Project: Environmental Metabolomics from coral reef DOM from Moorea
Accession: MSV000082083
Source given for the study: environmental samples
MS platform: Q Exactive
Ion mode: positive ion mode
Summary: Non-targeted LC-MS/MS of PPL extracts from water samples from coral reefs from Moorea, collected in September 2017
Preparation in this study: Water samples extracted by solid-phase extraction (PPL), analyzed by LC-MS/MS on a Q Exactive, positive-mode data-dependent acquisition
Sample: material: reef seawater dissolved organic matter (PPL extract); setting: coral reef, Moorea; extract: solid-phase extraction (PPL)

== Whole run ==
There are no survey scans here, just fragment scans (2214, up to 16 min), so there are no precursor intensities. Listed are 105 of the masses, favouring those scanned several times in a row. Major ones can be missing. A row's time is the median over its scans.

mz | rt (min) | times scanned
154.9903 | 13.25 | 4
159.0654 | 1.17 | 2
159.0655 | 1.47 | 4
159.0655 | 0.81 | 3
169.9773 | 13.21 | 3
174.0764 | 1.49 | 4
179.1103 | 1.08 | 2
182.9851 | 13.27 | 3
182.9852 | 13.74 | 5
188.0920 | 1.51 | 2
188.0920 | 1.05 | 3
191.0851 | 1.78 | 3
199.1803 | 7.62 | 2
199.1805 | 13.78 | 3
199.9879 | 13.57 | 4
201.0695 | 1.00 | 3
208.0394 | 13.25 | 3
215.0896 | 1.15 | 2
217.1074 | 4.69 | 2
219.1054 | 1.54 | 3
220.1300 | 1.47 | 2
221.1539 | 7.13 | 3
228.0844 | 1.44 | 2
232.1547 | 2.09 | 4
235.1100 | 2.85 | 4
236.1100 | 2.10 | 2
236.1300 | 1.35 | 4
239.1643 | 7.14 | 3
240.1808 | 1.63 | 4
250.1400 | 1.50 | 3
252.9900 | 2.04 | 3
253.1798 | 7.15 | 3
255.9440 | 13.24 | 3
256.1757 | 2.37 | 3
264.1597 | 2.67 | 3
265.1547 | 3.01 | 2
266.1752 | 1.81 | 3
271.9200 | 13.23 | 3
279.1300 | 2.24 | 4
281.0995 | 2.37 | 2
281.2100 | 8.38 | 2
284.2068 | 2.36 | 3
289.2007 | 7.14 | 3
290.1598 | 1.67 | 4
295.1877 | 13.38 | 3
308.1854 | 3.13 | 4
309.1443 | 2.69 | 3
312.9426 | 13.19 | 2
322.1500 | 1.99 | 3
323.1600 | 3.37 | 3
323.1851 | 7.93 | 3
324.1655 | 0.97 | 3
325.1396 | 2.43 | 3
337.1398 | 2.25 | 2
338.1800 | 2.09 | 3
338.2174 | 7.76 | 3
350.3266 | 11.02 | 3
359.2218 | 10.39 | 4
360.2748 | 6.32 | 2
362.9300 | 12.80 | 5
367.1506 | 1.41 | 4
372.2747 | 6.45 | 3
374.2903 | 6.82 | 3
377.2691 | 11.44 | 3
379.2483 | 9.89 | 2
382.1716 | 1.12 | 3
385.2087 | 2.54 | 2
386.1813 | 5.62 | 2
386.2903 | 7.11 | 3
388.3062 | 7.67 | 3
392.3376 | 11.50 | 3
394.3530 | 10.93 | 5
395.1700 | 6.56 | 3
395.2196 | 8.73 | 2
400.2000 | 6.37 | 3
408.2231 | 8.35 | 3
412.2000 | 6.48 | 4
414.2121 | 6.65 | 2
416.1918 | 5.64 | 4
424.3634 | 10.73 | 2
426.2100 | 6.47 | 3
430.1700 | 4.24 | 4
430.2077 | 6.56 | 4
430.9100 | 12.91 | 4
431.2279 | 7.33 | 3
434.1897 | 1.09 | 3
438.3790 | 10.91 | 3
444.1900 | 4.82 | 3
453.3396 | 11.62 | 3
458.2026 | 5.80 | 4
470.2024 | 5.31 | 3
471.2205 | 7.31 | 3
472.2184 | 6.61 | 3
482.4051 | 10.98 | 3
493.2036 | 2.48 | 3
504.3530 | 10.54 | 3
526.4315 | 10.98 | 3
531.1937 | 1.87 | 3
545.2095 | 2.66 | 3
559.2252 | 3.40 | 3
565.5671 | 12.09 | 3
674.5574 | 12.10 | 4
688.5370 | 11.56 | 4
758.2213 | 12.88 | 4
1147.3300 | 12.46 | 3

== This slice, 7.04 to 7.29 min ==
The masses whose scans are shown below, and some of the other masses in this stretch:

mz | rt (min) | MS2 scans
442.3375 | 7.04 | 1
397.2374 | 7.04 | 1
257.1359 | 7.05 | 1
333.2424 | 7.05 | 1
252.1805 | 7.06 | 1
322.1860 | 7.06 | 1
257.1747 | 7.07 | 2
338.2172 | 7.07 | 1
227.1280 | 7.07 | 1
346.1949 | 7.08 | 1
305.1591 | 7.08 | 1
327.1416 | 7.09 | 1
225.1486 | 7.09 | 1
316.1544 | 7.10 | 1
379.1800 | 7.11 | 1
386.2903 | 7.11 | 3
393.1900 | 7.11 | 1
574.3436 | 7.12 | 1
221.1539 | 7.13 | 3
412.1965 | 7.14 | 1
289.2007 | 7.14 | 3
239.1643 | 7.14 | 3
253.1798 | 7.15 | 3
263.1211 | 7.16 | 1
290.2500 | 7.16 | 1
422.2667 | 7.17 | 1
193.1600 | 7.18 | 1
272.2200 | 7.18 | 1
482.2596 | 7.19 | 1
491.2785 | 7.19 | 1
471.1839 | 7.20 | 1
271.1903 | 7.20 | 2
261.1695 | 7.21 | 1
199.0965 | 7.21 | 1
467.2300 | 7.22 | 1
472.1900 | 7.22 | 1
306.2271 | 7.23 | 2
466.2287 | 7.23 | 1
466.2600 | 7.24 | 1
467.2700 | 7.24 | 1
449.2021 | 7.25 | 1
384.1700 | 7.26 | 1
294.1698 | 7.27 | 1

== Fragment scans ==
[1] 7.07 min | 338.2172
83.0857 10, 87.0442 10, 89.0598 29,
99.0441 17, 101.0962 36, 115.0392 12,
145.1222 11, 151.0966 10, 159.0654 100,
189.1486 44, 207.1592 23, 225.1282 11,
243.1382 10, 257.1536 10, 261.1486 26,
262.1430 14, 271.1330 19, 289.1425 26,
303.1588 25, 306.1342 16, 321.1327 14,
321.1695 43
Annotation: C15H32NO7+; most likely C15H28O7 as [M+NH4]+. No structure assigned.
Peak assignments: 83.0857: C6H11+ | 87.0442: C4H7O2+ | 89.0598: C4H9O2+ | 99.0441: C5H7O2+ | 101.0962: C6H13O+ | 115.0392: C5H7O3+ | 145.1222: C8H17O2+ | 151.0966: C6H15O4+ | 159.0654: C7H11O4+ | 189.1486: C10H21O3+ | 207.1592: C10H23O4+

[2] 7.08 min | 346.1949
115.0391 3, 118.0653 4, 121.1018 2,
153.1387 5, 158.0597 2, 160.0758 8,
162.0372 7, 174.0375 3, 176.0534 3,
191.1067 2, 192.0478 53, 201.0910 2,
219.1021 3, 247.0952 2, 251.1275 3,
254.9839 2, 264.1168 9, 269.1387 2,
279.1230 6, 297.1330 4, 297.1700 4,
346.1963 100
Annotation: By mass alone: 153.1387 C9H17N2+, 118.0653 C8H8N+. Ranked ion formulas (unconfirmed): C19H28N3OS+, score 0.24. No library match.

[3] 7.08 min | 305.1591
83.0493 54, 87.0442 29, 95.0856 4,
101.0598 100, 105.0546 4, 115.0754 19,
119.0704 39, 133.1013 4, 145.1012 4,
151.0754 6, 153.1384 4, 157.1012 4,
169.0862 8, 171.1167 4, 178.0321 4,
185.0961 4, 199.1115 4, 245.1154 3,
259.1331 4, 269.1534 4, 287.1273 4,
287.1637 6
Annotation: C14H25O7+; most likely C14H24O7 as [M+H]+. No structure assigned.
Peak assignments: 83.0493: C5H7O+ | 87.0442: C4H7O2+ | 101.0598: C5H9O2+ | 115.0754: C6H11O2+ | 119.0704: C5H11O3+ | 151.0754: C9H11O2+ | 169.0862: C9H13O3+ | 171.1167: C13H15+

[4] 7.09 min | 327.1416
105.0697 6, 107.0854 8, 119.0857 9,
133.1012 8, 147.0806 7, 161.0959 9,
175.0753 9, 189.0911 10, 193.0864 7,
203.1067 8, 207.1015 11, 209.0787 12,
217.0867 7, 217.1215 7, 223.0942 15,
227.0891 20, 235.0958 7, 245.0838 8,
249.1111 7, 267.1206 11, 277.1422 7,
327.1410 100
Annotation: Comes out with scan 3, and together they fit one molecule, C14H24O7, as [M+H]+ there and [M+Na]+ here. The ion is then C14H24NaO7+.
Peak assignments: 105.0697: C8H9+ | 107.0854: C8H11+ | 119.0857: C9H11+ | 133.1012: C10H13+ | 147.0806: C10H11O+ | 161.0959: C11H13O+ | 175.0753: C11H11O2+ | 189.0911: C12H13O2+ | 193.0864: C11H13O3+ | 203.1067: C13H15O2+ | 207.1015: C12H15O3+ | 209.0787: C9H14NaO4+ | 217.0867: C13H13O3+ | 223.0942: C10H16NaO4+ | 227.0891: C9H16NaO5+ | 235.0958: C13H15O4+ | 267.1206: C12H20NaO5+ (C2H4O2 lost) | 327.1410: C14H24NaO7+ precursor

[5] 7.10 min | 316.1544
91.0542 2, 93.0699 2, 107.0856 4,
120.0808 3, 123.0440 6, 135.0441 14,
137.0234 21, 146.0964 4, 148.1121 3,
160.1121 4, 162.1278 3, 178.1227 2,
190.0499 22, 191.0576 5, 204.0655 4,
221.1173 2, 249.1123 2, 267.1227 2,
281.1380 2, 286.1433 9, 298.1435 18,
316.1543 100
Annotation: Composition C18H22NO4+; not identified further.
Peak assignments: 91.0542: C7H7+ | 93.0699: C7H9+ | 107.0856: C8H11+ | 120.0808: C8H10N+ | 123.0440: C7H7O2+ | 135.0441: C8H7O2+ | 137.0234: C7H5O3+ | 146.0964: C10H12N+ | 148.1121: C10H14N+ | 160.1121: C11H14N+ | 162.1278: C11H16N+ | 178.1227: C11H16NO+ | 190.0499: C10H8NO3+ | 191.0576: C10H9NO3+• | 204.0655: C11H10NO3+ | 221.1173: C13H17O3+ (C5H5NO lost) | 249.1123: C14H17O4+ (C4H5N lost) | 286.1433: C17H20NO3+ (CH2O lost) | 298.1435: C18H20NO3+ (H2O lost) | 316.1543: C18H22NO4+ precursor

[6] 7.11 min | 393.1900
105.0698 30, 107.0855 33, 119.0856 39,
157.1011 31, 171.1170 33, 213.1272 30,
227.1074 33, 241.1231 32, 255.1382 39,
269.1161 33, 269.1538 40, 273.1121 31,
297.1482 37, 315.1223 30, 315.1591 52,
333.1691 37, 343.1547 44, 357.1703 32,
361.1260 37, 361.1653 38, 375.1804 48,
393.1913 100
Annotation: C21H29O7+; most likely C21H28O7 as [M+H]+. No structure assigned.
Peak assignments: 105.0698: C8H9+ | 107.0855: C8H11+ | 119.0856: C9H11+ | 157.1011: C12H13+ | 171.1170: C13H15+ | 213.1272: C15H17O+ | 227.1074: C15H15O2+ | 241.1231: C16H17O2+ | 255.1382: C17H19O2+ | 269.1538: C18H21O2+ | 273.1121: C16H17O4+ | 297.1482: C19H21O3+ | 315.1223: C18H19O5+ | 315.1591: C19H23O4+ (C2H6O3 lost) | 333.1691: C19H25O5+ (C2H4O2 lost) | 343.1547: C20H23O5+ | 357.1703: C21H25O5+ (2 H2O lost) | 361.1653: C20H25O6+ (CH4O lost) | 375.1804: C21H27O6+ (H2O lost) | 393.1913: C21H29O7+ precursor

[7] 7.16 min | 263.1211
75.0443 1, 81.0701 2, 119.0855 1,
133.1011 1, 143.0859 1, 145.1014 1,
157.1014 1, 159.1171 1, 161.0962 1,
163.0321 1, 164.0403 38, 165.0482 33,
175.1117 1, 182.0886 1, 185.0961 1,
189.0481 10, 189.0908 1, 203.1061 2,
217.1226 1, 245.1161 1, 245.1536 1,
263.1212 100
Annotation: Ranked ion formulas (unconfirmed): C14H19N2OS+, score 0.74. Assuming C14H19N2OS+: fragments: 189.0481 C10H9N2S+, 165.0482 C8H9N2S+. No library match.

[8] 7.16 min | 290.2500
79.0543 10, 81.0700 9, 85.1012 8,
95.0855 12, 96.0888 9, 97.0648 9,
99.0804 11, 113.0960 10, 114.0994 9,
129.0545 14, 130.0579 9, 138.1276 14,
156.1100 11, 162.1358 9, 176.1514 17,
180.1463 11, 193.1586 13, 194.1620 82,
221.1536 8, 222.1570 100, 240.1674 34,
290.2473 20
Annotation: By mass alone: 85.1012 C6H13+, 81.0700 C6H9+, 79.0543 C6H7+. No confident formula. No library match.

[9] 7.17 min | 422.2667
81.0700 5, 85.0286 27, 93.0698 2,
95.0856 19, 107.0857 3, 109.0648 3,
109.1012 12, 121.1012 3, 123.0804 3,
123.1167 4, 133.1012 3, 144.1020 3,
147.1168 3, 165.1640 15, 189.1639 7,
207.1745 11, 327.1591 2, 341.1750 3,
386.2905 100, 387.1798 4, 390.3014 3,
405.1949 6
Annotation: Mass differences fit HCl to 386.2905. By mass alone: 165.1640 C12H21+, 109.1012 C8H13+, 95.0856 C7H11+, 85.0286 C4H5O2+. No confident formula. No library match.

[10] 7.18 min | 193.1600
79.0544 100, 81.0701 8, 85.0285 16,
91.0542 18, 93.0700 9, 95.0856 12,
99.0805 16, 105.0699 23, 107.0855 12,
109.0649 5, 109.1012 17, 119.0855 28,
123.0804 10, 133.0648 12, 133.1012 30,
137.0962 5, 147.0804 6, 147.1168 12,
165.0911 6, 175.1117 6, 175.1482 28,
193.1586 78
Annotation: By mass alone: 147.1168 C11H15+, 137.0962 C9H13O+, 133.1012 C10H13+, 123.0804 C8H11O+, 119.0855 C9H11+, 109.1012 C8H13+, 109.0649 C7H9O+, 107.0855 C8H11+, 105.0699 C8H9+, 99.0805 C6H11O+, 95.0856 C7H11+, 93.0700 C7H9+, 91.0542 C7H7+, 81.0701 C6H9+, 79.0544 C6H7+. No confident formula. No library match.

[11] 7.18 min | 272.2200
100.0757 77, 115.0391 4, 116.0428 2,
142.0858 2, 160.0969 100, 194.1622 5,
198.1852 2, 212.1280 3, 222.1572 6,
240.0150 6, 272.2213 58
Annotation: No confident formula. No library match.

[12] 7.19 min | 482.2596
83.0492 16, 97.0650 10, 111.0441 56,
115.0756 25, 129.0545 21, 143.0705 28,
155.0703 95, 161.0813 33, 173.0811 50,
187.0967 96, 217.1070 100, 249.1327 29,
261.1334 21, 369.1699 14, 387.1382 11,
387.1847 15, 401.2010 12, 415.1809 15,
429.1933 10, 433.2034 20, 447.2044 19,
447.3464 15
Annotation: C21H40NO11+; most likely C21H36O11 as [M+NH4]+. No structure assigned.
Peak assignments: 83.0492: C5H7O+ | 97.0650: C6H9O+ | 111.0441: C6H7O2+ | 115.0756: C6H11O2+ | 129.0545: C6H9O3+ | 143.0705: C7H11O3+ | 155.0703: C8H11O3+ | 161.0813: C7H13O4+ | 173.0811: C8H13O4+ | 187.0967: C9H15O4+ | 217.1070: C10H17O5+ | 249.1327: C11H21O6+ | 261.1334: C12H21O6+ | 401.2010: C16H33O11+ (C5H7N lost)

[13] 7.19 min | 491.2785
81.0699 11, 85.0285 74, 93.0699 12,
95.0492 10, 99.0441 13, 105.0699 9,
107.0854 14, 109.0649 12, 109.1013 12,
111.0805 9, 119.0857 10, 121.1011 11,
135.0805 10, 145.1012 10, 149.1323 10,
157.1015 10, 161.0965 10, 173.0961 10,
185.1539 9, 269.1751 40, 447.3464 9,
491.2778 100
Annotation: By mass alone: 157.1015 C12H13+, 149.1323 C11H17+, 145.1012 C11H13+, 135.0805 C9H11O+, 121.1011 C9H13+, 119.0857 C9H11+, 111.0805 C7H11O+, 109.1013 C8H13+, 109.0649 C7H9O+, 107.0854 C8H11+, 105.0699 C8H9+, 99.0441 C5H7O2+, 95.0492 C6H7O+, 93.0699 C7H9+, 85.0285 C4H5O2+, 81.0699 C6H9+. Ranked ion formulas (unconfirmed): C31H39O5+, score 0.30. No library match.

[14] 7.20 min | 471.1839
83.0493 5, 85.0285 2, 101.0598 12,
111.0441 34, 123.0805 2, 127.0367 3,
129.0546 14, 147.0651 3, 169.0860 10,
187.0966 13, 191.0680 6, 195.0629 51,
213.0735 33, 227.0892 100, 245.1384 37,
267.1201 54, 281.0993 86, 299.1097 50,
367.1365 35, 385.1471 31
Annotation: C20H32NaO11+; most likely C20H32O11 as [M+Na]+. No structure assigned.
Peak assignments: 83.0493: C5H7O+ | 101.0598: C5H9O2+ | 111.0441: C6H7O2+ | 129.0546: C6H9O3+ | 169.0860: C9H13O3+ | 187.0966: C9H15O4+ | 191.0680: C9H12NaO3+ | 195.0629: C8H12NaO4+ | 213.0735: C8H14NaO5+ | 227.0892: C9H16NaO5+ | 245.1384: C12H21O5+ | 267.1201: C12H20NaO5+ | 281.0993: C12H18NaO6+ | 299.1097: C12H20NaO7+ | 367.1365: C16H24NaO8+ | 385.1471: C16H26NaO9+ (C4H6O2 lost)
Candidates for C20H32O11 [M+Na]+, with the chance of each: CC(O)CC(=O)OC(C)CC(=O)OC(C)CC(=O)OC(C)CC(=O)OC(C)CC(=O)O 48% | other 52%

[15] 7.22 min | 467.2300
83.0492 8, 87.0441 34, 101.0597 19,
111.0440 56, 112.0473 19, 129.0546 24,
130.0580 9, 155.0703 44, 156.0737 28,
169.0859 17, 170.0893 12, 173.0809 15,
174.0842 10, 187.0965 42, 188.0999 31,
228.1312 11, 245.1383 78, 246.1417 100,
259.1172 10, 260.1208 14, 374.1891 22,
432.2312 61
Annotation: C20H36NO11+; most likely C20H32O11 as [M+NH4]+. No structure assigned. What was isolated is the M+1 isotope of that ion.

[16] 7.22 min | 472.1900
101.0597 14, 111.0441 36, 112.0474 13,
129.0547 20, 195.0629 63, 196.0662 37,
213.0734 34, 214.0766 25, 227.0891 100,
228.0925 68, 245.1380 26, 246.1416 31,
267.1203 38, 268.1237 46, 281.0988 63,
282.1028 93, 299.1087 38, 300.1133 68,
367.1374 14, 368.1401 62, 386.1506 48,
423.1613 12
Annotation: By mass alone: 129.0547 C6H9O3+, 111.0441 C6H7O2+, 101.0597 C5H9O2+. No confident formula. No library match.

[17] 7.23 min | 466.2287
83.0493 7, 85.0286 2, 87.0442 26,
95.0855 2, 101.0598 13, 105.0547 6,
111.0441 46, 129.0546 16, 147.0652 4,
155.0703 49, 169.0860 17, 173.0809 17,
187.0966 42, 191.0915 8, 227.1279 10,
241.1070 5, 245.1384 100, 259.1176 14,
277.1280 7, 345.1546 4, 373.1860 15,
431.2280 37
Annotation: Comes out with scan 14, and together they fit one molecule, C20H32O11, as [M+Na]+ there and [M+NH4]+ here. The ion is then C20H36NO11+.
Peak assignments: 83.0493: C5H7O+ | 87.0442: C4H7O2+ | 101.0598: C5H9O2+ | 105.0547: C4H9O3+ | 111.0441: C6H7O2+ | 129.0546: C6H9O3+ | 155.0703: C8H11O3+ | 169.0860: C9H13O3+ | 173.0809: C8H13O4+ | 187.0966: C9H15O4+ | 191.0915: C8H15O5+ | 227.1279: C12H19O4+ | 241.1070: C12H17O5+ | 245.1384: C12H21O5+ | 259.1176: C12H19O6+ | 277.1280: C12H21O7+ | 373.1860: C18H29O8+ (C2H7NO3 lost)
Candidates for C20H32O11 [M+NH4]+, with the chance of each: CC(O)CC(=O)OC(C)CC(=O)OC(C)CC(=O)OC(C)CC(=O)OC(C)CC(=O)O 36% | other 64%

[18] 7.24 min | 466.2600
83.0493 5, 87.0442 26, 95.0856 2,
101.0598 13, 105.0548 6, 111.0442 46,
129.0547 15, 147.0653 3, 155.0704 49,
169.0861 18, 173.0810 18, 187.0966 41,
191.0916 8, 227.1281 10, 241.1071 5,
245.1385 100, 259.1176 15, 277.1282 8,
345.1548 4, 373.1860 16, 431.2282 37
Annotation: By mass alone: 173.0810 C8H13O4+, 169.0861 C9H13O3+, 155.0704 C8H11O3+, 129.0547 C6H9O3+, 111.0442 C6H7O2+, 105.0548 C4H9O3+, 101.0598 C5H9O2+, 87.0442 C4H7O2+, 83.0493 C5H7O+. Ranked ion formulas (unconfirmed): C28H36NO5+, score 0.09. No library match.

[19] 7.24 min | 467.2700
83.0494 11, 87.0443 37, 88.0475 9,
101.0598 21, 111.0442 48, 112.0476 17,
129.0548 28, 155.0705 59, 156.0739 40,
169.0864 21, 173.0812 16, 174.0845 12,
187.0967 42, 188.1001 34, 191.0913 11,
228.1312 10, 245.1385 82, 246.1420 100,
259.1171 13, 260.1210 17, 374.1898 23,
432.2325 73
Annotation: Mass differences fit H2O + NH3 to 432.2325. By mass alone: 173.0812 C8H13O4+, 169.0864 C9H13O3+, 155.0705 C8H11O3+, 129.0548 C6H9O3+, 111.0442 C6H7O2+, 101.0598 C5H9O2+, 87.0443 C4H7O2+, 83.0494 C5H7O+. No confident formula. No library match.

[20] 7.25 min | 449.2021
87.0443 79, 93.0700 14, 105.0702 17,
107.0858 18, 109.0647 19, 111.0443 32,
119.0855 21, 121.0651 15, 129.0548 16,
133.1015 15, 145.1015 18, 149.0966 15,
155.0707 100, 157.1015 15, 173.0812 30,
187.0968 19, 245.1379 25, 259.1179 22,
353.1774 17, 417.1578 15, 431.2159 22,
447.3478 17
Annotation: Comes out with scan 14, and the two masses fit one molecule, C20H32O11, as [M+Na]+ there and [M+H]+ here. So this ion is probably C20H33O11+.
Peak assignments: 87.0443: C4H7O2+ | 93.0700: C7H9+ | 105.0702: C8H9+ | 107.0858: C8H11+ | 109.0647: C7H9O+ | 111.0443: C6H7O2+ | 119.0855: C9H11+ | 121.0651: C8H9O+ | 129.0548: C6H9O3+ | 133.1015: C10H13+ | 145.1015: C11H13+ | 149.0966: C10H13O+ | 155.0707: C8H11O3+ | 157.1015: C12H13+ | 173.0812: C8H13O4+ | 187.0968: C9H15O4+ | 245.1379: C12H21O5+ | 259.1179: C12H19O6+
Candidates for C20H32O11 [M+H]+, with the chance of each: CC(O)CC(=O)OC(C)CC(=O)OC(C)CC(=O)OC(C)CC(=O)OC(C)CC(=O)O 24% | other 76%

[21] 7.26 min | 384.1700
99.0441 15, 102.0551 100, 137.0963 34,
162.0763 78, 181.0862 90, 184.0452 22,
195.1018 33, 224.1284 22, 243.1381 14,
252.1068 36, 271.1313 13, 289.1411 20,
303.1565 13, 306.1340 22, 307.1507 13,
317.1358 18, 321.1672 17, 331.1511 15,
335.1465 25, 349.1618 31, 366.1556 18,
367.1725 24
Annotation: By mass alone: 162.0763 C6H12NO4+, 137.0963 C9H13O+, 102.0551 C4H8NO2+, 99.0441 C5H7O2+. No confident formula. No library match.

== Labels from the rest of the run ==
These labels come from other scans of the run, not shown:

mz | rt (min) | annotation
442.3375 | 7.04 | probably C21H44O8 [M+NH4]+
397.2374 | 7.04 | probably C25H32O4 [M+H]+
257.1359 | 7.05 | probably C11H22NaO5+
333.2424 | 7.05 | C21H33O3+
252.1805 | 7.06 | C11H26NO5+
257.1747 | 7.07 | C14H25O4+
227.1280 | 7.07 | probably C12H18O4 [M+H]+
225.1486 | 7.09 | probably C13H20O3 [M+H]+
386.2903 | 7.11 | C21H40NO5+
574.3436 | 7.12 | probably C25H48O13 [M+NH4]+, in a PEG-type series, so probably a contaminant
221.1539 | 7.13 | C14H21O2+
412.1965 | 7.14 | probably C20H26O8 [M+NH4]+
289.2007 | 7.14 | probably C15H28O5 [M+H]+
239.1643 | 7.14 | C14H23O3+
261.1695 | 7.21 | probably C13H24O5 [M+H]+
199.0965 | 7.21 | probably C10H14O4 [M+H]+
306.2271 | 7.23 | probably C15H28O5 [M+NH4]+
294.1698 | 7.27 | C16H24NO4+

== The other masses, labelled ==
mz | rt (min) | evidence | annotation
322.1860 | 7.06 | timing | probably [M+NH4]+ of the molecule that gives 305.1591 (C14H24O7)
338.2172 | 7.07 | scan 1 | probably C15H28O7 [M+NH4]+
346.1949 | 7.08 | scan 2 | unlabelled
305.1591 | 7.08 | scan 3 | probably C14H24O7 [M+H]+
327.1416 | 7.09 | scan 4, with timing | probably [M+Na]+ of the molecule that gives 305.1591 (C14H24O7)
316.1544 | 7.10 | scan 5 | C18H22NO4+
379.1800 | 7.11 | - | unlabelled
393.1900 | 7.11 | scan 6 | probably C21H28O7 [M+H]+
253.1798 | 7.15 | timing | probably [M+H-2H2O]+ of the molecule that gives 289.2007 (C15H28O5)
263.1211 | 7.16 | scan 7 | unlabelled
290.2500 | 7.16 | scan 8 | unlabelled
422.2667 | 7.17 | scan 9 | unlabelled
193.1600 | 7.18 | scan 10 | unlabelled
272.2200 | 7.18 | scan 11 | unlabelled
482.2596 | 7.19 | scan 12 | probably C21H36O11 [M+NH4]+
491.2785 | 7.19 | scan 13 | unlabelled
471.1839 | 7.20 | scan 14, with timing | probably [M+Na]+ of the molecule that gives 449.2021 (C20H32O11)
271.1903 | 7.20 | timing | probably [M+H-H2O]+ of the molecule that gives 289.2007 (C15H28O5)
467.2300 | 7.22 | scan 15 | perhaps an isotope peak of C20H36NO11+
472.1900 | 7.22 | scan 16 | unlabelled
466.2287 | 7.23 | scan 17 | tentatively C20H36NO11+
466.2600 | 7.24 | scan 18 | unlabelled
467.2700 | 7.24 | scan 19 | unlabelled
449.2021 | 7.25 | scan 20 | probably C20H32O11 [M+H]+
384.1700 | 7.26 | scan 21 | unlabelled

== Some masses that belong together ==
- At 7.08 min, 3 masses probably come from one molecule, C14H24O7: 305.1591 [M+H]+, 327.1416 [M+Na]+ and 322.1860 [M+NH4]+.
- At 7.14 min, 3 masses probably come from one molecule, C15H28O5: 289.2007 [M+H]+, 271.1903 [M+H-H2O]+ and 253.1798 [M+H-2H2O]+.
- At 7.25 min, 2 masses probably come from one molecule, C20H32O11: 449.2021 [M+H]+ and 471.1839 [M+Na]+.